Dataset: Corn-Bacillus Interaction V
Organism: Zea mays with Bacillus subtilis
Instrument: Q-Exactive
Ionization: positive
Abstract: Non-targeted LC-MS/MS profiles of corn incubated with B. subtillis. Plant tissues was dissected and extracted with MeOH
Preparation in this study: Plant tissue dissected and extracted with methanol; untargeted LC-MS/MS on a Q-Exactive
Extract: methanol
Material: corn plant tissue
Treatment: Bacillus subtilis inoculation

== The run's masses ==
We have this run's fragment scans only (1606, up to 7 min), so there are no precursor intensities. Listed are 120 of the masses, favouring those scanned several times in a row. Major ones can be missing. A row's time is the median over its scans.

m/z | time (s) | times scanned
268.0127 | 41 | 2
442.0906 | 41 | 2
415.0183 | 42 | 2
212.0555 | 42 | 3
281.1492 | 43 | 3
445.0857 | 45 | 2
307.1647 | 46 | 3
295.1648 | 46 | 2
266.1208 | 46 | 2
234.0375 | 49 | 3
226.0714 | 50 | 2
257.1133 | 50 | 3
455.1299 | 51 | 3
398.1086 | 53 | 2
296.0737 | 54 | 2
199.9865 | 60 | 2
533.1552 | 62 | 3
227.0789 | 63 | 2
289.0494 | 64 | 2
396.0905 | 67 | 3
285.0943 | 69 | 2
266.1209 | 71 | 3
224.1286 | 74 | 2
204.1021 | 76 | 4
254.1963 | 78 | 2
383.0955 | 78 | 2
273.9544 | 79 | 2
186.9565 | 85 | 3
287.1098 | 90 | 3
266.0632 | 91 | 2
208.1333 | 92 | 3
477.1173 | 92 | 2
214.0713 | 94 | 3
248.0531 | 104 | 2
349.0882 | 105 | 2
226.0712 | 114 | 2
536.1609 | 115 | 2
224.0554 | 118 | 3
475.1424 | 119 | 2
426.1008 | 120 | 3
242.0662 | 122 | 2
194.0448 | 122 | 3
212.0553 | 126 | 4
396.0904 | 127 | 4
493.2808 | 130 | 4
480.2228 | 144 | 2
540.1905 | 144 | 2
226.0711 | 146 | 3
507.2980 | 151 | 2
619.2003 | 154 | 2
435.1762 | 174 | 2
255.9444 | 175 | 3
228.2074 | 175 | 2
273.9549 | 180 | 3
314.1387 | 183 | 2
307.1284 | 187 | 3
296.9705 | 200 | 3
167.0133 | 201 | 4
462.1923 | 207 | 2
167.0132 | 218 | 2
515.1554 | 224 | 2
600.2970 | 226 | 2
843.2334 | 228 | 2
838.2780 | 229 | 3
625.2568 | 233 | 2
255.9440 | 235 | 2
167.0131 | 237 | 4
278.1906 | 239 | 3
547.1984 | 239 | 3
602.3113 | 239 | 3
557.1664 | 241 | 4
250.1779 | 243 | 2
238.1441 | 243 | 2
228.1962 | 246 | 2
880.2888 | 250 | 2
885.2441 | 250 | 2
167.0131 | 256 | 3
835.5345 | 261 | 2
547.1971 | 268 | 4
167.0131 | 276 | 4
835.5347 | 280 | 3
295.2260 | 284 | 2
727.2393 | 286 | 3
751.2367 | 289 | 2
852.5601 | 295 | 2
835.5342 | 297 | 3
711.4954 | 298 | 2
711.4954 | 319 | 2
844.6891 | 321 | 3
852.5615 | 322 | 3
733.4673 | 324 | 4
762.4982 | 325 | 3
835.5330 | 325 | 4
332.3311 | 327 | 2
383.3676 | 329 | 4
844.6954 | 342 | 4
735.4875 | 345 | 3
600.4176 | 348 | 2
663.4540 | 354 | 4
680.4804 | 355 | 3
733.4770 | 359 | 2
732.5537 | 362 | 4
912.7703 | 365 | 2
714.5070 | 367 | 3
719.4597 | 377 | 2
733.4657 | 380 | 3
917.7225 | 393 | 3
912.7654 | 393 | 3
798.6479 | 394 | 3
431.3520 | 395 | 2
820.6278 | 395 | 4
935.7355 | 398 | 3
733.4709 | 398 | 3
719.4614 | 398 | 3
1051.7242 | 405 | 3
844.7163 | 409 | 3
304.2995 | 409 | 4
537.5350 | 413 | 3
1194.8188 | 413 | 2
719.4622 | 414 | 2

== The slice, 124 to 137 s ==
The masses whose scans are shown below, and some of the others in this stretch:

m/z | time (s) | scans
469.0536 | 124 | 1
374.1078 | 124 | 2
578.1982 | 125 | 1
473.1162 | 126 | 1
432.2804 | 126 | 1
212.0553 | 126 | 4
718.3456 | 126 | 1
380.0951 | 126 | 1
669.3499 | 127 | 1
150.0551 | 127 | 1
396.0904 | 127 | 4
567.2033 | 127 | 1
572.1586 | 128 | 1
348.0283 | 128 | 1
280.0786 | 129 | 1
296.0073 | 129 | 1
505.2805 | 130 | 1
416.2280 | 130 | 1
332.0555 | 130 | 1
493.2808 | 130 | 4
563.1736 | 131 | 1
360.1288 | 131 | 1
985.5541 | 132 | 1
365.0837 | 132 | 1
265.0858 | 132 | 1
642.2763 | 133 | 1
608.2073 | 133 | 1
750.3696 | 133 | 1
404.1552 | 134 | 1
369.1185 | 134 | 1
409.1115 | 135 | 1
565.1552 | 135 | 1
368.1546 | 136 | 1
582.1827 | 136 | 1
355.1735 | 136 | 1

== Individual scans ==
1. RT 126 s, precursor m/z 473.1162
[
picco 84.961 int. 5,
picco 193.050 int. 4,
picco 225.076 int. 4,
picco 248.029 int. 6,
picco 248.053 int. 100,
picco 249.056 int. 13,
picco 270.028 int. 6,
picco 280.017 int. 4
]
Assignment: Best ion formula, uncertain: C20H22N2NaO10+. This ion alone may not settle the call. Confidence 0.66.
Annotated peaks: m/z 193.050 C10H9O4+; m/z 225.076 C11H13O5+; m/z 248.053 C10H11NNaO5+

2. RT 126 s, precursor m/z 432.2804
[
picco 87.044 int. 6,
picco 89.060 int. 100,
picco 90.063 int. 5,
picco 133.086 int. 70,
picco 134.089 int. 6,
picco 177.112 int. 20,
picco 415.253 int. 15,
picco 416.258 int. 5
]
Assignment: Likely Nonaethylene glycol, OCCOCCOCCOCCOCCOCCOCCOCCOCCO (C18H38O10, [M+NH4]+). Confidence 0.88. Likely class: Organooxygen compounds.
Annotated peaks: m/z 87.044 C4H7O2+; m/z 89.060 C4H9O2+ (*CCOCCO); m/z 133.086 C6H13O3+ (*CCOCCOCCO); m/z 177.112 C8H17O4+ (*CCOCCOCCOCCO); m/z 415.253 C18H39O10+ loss of NH3
Chance of each structure for C18H38O10 [M+NH4]+: Nonaethylene glycol, OCCOCCOCCOCCOCCOCCOCCOCCOCCO (88%); other (12%)

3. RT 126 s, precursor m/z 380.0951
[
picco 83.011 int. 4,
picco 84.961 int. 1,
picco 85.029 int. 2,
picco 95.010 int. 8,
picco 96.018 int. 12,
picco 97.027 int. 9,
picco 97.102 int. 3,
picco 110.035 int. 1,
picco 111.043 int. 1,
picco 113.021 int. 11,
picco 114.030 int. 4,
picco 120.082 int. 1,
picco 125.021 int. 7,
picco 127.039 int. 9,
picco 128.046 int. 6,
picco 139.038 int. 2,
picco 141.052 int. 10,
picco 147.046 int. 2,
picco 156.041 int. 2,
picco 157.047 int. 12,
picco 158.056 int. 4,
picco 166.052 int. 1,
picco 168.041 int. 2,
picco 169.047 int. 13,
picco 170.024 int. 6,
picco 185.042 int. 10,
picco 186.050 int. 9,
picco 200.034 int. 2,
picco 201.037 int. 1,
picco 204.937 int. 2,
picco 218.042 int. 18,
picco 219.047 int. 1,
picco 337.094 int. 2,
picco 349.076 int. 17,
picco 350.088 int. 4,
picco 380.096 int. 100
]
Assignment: C15H19NNaO9+; most likely C15H19NO9 as [M+Na]+. No structure assigned. Confidence 0.80.
Annotated peaks: m/z 83.011 C2H4NaO2+; m/z 85.029 C4H5O2+; m/z 95.010 C3H4NaO2+; m/z 97.102 C7H13+; m/z 113.021 C3H6NaO3+; m/z 120.082 C8H10N+; m/z 125.021 C4H6NaO3+; m/z 127.039 C6H7O3+; m/z 139.038 C7H7O3+; m/z 141.052 C5H10NaO3+; m/z 156.041 C7H8O4+•; m/z 157.047 C5H10NaO4+; m/z 169.047 C6H10NaO4+; m/z 185.042 C6H10NaO5+; m/z 200.034 C11H6NO3+; m/z 201.037 C6H10NaO6+; m/z 218.042 C9H9NNaO4+; m/z 349.076 C14H16NNaO8+•; m/z 380.096 precursor
Chance of each structure for C15H19NO9 [M+Na]+: CON1C(=O)C(OC2OC(CO)C(O)C(O)C2O)Oc2ccccc21 (45%); other (55%)

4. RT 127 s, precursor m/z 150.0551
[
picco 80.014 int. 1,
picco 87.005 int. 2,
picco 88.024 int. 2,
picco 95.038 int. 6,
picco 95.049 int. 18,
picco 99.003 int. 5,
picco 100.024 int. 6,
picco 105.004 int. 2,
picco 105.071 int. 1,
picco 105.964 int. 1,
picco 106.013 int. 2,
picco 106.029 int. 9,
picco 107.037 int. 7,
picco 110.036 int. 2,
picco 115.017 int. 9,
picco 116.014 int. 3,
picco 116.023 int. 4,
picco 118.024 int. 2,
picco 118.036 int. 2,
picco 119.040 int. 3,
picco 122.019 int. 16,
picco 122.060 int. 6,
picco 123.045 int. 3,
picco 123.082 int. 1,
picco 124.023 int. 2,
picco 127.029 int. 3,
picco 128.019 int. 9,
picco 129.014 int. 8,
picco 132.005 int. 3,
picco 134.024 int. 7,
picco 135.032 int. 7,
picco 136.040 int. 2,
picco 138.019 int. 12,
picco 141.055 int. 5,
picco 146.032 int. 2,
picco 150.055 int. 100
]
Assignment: Best ion formula, uncertain: C8H8NO2+.

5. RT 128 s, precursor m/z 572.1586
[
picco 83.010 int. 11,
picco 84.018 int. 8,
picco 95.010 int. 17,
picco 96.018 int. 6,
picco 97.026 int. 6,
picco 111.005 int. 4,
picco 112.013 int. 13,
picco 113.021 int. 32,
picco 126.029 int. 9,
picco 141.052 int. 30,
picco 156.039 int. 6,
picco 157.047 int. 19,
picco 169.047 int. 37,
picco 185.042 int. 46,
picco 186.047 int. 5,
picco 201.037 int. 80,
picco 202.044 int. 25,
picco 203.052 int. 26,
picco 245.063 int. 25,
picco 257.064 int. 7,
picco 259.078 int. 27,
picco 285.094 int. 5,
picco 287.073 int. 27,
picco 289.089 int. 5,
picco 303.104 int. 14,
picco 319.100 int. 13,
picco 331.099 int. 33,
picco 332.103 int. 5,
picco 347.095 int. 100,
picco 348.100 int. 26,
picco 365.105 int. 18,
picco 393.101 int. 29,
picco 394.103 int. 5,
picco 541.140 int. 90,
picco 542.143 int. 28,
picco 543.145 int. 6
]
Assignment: Best ion formula, uncertain: C22H31NNaO15+. Confidence 0.64.
Annotated peaks: m/z 83.010 C2H4NaO2+; m/z 95.010 C3H4NaO2+; m/z 97.026 C3H6NaO2+; m/z 111.005 C3H4NaO3+; m/z 113.021 C3H6NaO3+; m/z 141.052 C5H10NaO3+; m/z 157.047 C5H10NaO4+; m/z 169.047 C6H10NaO4+; m/z 185.042 C6H10NaO5+; m/z 201.037 C6H10NaO6+; m/z 203.052 C6H12NaO6+; m/z 245.063 C8H14NaO7+; m/z 257.064 C9H14NaO7+; m/z 259.078 C9H16NaO7+; m/z 285.094 C11H18NaO7+; m/z 287.073 C10H16NaO8+; m/z 289.089 C10H18NaO8+; m/z 303.104 C11H20NaO8+; m/z 319.100 C11H20NaO9+; m/z 331.099 C12H20NaO9+; m/z 347.095 C12H20NaO10+; m/z 365.105 C12H22NaO11+; m/z 393.101 C13H22NaO12+; m/z 541.140 C21H28NNaO14+•

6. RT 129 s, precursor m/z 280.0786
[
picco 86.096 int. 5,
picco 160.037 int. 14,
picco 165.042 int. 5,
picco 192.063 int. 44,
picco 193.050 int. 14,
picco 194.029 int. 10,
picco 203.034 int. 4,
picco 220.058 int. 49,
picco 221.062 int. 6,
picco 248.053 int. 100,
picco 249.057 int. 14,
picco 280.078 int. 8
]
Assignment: Losses from the precursor: CH4O to 248.053, C2H4O2 to 220.058. Tentative formulas, best first: C9H18N3O3S2+, score 0.11.

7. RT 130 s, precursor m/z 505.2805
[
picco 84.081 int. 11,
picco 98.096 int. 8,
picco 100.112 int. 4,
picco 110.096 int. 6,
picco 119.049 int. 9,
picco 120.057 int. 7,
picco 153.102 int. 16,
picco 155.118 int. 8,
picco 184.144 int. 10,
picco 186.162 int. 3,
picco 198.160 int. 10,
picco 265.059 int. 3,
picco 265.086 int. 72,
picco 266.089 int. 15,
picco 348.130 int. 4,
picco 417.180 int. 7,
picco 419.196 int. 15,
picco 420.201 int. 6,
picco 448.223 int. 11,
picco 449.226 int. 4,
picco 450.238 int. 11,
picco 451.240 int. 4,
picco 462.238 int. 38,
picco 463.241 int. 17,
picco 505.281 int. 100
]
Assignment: Best ion formula, uncertain: C29H37N4O4+. Confidence 0.59.
Annotated peaks: m/z 84.081 C5H10N+; m/z 98.096 C6H12N+; m/z 100.112 C6H14N+; m/z 110.096 C7H12N+; m/z 119.049 C8H7O+; m/z 153.102 C8H13N2O+; m/z 155.118 C8H15N2O+; m/z 184.144 C9H18N3O+; m/z 198.160 C10H20N3O+; m/z 265.086 C17H13O3+; m/z 417.180 C25H25N2O4+ loss of C4H12N2; m/z 419.196 C25H27N2O4+ loss of C4H10N2; m/z 448.223 C26H30N3O4+ loss of C3H7N; m/z 450.238 C26H32N3O4+ loss of C3H5N; m/z 462.238 C27H32N3O4+ loss of C2H5N; m/z 505.281 precursor

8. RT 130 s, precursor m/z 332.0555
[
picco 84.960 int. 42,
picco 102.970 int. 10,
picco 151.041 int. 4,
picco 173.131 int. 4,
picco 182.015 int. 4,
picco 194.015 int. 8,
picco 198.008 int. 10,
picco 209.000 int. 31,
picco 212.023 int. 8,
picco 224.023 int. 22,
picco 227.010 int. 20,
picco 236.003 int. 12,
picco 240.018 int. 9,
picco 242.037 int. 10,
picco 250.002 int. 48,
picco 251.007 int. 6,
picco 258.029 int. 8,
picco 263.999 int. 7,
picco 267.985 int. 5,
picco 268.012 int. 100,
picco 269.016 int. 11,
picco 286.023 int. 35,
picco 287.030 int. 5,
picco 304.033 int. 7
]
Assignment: Likely metal adduct ion. Confidence 0.58.

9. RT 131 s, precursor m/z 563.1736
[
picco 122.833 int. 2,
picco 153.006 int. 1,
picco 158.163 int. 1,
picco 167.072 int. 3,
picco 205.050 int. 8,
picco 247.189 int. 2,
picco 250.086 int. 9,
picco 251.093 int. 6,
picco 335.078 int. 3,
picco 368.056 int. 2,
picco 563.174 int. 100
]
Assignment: The ion is C25H32NaO13+. This scan alone may not settle the call.

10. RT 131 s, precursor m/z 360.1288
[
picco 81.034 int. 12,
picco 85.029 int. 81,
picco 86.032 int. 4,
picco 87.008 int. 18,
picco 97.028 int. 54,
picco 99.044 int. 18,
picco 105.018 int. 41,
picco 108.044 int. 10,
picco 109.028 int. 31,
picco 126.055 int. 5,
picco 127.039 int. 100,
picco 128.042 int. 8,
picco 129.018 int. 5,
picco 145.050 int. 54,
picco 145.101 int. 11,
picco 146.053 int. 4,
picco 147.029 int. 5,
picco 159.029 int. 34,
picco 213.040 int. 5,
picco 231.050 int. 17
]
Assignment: [M+NH4]+ of C15H18O9; probably O=C(O)CC(=O)OCC1OC(Oc2ccccc2)C(O)C(O)C1O or a near isomer. Confidence 0.72.
Annotated peaks: m/z 81.034 C5H5O+; m/z 85.029 C4H5O2+; m/z 87.008 C3H3O3+; m/z 97.028 C5H5O2+; m/z 99.044 C5H7O2+; m/z 105.018 C3H5O4+; m/z 109.028 C6H5O2+; m/z 127.039 C6H7O3+; m/z 129.018 C5H5O4+; m/z 145.050 C6H9O4+; m/z 145.101 C11H13+; m/z 147.029 C5H7O5+; m/z 159.029 C6H7O5+; m/z 213.040 C9H9O6+; m/z 231.050 C9H11O7+

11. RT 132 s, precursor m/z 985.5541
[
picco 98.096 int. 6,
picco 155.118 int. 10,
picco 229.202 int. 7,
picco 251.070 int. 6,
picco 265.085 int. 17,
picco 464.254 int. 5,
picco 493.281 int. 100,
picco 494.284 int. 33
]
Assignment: Best ion formula, uncertain: C56H73N8O8+. Confidence 0.62.
Annotated peaks: m/z 98.096 C6H12N+; m/z 155.118 C8H15N2O+; m/z 229.202 C11H25N4O+; m/z 251.070 C16H11O3+

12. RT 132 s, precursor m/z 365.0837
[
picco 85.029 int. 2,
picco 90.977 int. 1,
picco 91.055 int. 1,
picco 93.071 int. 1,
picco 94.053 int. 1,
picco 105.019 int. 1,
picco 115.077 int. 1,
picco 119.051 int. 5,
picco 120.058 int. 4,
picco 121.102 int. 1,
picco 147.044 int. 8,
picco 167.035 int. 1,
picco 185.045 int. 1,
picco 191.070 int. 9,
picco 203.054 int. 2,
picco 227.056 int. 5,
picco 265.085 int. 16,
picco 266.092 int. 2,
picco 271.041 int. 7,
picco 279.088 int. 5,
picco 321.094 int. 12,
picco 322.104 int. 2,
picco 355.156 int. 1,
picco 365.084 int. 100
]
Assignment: Appears at about the same time as scan 10, and the two masses fit one molecule, C15H18O9, as [M+NH4]+ there and [M+Na]+ here. That would make the ion C15H18NaO9+.
Annotated peaks: m/z 85.029 C4H5O2+; m/z 91.055 C7H7+; m/z 93.071 C7H9+; m/z 105.019 C3H5O4+; m/z 121.102 C9H13+; m/z 147.044 C9H7O2+; m/z 185.045 C8H9O5+; m/z 191.070 C11H11O3+; m/z 203.054 C8H11O6+; m/z 227.056 C10H11O6+; m/z 271.041 C9H12NaO8+ loss of C6H6O; m/z 321.094 C14H18NaO7+ loss of CO2; m/z 365.084 precursor

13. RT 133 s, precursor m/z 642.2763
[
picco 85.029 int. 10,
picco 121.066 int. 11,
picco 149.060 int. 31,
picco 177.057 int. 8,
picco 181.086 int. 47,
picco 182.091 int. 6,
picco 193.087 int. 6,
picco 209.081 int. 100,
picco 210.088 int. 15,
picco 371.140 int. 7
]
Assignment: C30H44NO14+; most likely C30H40O14 as [M+NH4]+. No structure assigned. Confidence 0.86.
Annotated peaks: m/z 85.029 C4H5O2+; m/z 149.060 C9H9O2+; m/z 181.086 C10H13O3+; m/z 193.087 C11H13O3+; m/z 209.081 C11H13O4+; m/z 210.088 C11H14O4+•

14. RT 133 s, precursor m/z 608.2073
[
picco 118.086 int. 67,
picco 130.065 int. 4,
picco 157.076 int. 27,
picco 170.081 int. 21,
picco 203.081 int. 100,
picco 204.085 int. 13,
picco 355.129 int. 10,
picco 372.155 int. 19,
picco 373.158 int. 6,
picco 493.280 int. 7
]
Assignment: Fragments with one fitting formula: 170.081 C8H12NO3+, 157.076 C10H9N2+, 118.086 C5H12NO2+.

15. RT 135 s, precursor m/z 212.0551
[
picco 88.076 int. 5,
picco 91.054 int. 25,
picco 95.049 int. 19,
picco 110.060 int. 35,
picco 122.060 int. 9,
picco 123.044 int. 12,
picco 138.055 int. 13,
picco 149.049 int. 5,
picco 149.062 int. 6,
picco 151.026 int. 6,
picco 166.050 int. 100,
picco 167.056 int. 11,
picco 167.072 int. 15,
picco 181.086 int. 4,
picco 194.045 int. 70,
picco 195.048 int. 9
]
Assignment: Likely DIMBOA, COc1ccc2c(c1)OC(O)C(=O)N2O (C9H9NO5, [M+H]+). Confidence 0.78. Likely class: Benzoxazines.
Annotated peaks: m/z 91.054 C7H7+; m/z 95.049 C6H7O+; m/z 110.060 C6H8NO+; m/z 122.060 C7H8NO+ loss of C2H2O4; m/z 123.044 C7H7O2+ loss of C2H3NO3; m/z 138.055 C7H8NO2+ loss of C2H2O3; m/z 166.050 C8H8NO3+ loss of CH2O2; m/z 194.045 C9H8NO4+ loss of H2O
Chance of each structure for C9H9NO5 [M+H]+: DIMBOA, COc1ccc2c(c1)OC(O)C(=O)N2O (78%); other (22%)

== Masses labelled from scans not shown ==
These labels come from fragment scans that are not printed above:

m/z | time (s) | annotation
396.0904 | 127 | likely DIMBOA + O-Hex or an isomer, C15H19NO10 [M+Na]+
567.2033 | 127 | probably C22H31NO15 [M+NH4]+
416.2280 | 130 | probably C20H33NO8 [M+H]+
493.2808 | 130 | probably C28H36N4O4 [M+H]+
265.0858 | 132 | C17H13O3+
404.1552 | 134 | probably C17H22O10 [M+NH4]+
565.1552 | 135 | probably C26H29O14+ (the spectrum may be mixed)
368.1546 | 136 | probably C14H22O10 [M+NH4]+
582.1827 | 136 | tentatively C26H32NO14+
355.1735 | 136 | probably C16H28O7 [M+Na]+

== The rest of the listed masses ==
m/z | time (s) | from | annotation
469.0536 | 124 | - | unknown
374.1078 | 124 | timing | probably [M+H]+ of the molecule that gives 396.0904 (likely DIMBOA + O-Hex or an isomer)
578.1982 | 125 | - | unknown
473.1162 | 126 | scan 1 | tentatively C20H22N2NaO10+
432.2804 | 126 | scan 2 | likely Nonaethylene glycol, C18H38O10 [M+NH4]+, usually a lab contaminant
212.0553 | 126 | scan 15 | likely DIMBOA, C9H9NO5 [M+H]+
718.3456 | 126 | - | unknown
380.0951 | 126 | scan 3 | probably C15H19NO9 [M+Na]+
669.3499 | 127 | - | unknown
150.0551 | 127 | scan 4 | tentatively C8H8NO2+
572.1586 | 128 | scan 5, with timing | probably [M+Na]+ of the molecule that gives 567.2033 (C22H31NO15)
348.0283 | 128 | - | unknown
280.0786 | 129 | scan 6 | unknown
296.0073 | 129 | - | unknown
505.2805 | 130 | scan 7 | tentatively C29H37N4O4+
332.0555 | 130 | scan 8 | probably a metal adduct ion
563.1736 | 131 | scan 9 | probably C25H32NaO13+
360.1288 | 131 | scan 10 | likely O=C(O)CC(=O)OCC1OC(Oc2ccccc2)C(O)C(O)C1O or an isomer, C15H18O9 [M+NH4]+
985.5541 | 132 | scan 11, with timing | probably [2M+H]+ of the molecule that gives 493.2808 (C28H36N4O4)
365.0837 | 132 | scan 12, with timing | probably [M+Na]+ of the molecule that gives 360.1288 (likely O=C(O)CC(=O)OCC1OC(Oc2ccccc2)C(O)C(O)C1O or an isomer)
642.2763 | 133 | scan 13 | probably C30H40O14 [M+NH4]+
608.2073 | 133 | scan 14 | unknown
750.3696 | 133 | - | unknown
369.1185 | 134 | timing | probably [M+H-H2O]+ of the molecule that gives 404.1552 (C17H22O10)
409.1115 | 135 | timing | probably [M+Na]+ of the molecule that gives 404.1552 (C17H22O10)

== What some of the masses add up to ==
- At 127 s, 2 masses probably come from one molecule, likely DIMBOA + O-Hex or an isomer (C15H19NO10): 396.0904 [M+Na]+ and 374.1078 [M+H]+.
- At 127 s, 2 masses probably come from one molecule, C22H31NO15: 567.2033 [M+NH4]+ and 572.1586 [M+Na]+.
- At 130 s, 2 masses probably come from one molecule, C28H36N4O4: 493.2808 [M+H]+ and 985.5541 [2M+H]+.
- At 131 s, 2 masses probably come from one molecule, likely O=C(O)CC(=O)OCC1OC(Oc2ccccc2)C(O)C(O)C1O or an isomer (C15H18O9): 360.1288 [M+NH4]+ and 365.0837 [M+Na]+.
- At 134 s, 3 masses probably come from one molecule, C17H22O10: 404.1552 [M+NH4]+, 409.1115 [M+Na]+ and 369.1185 [M+H-H2O]+.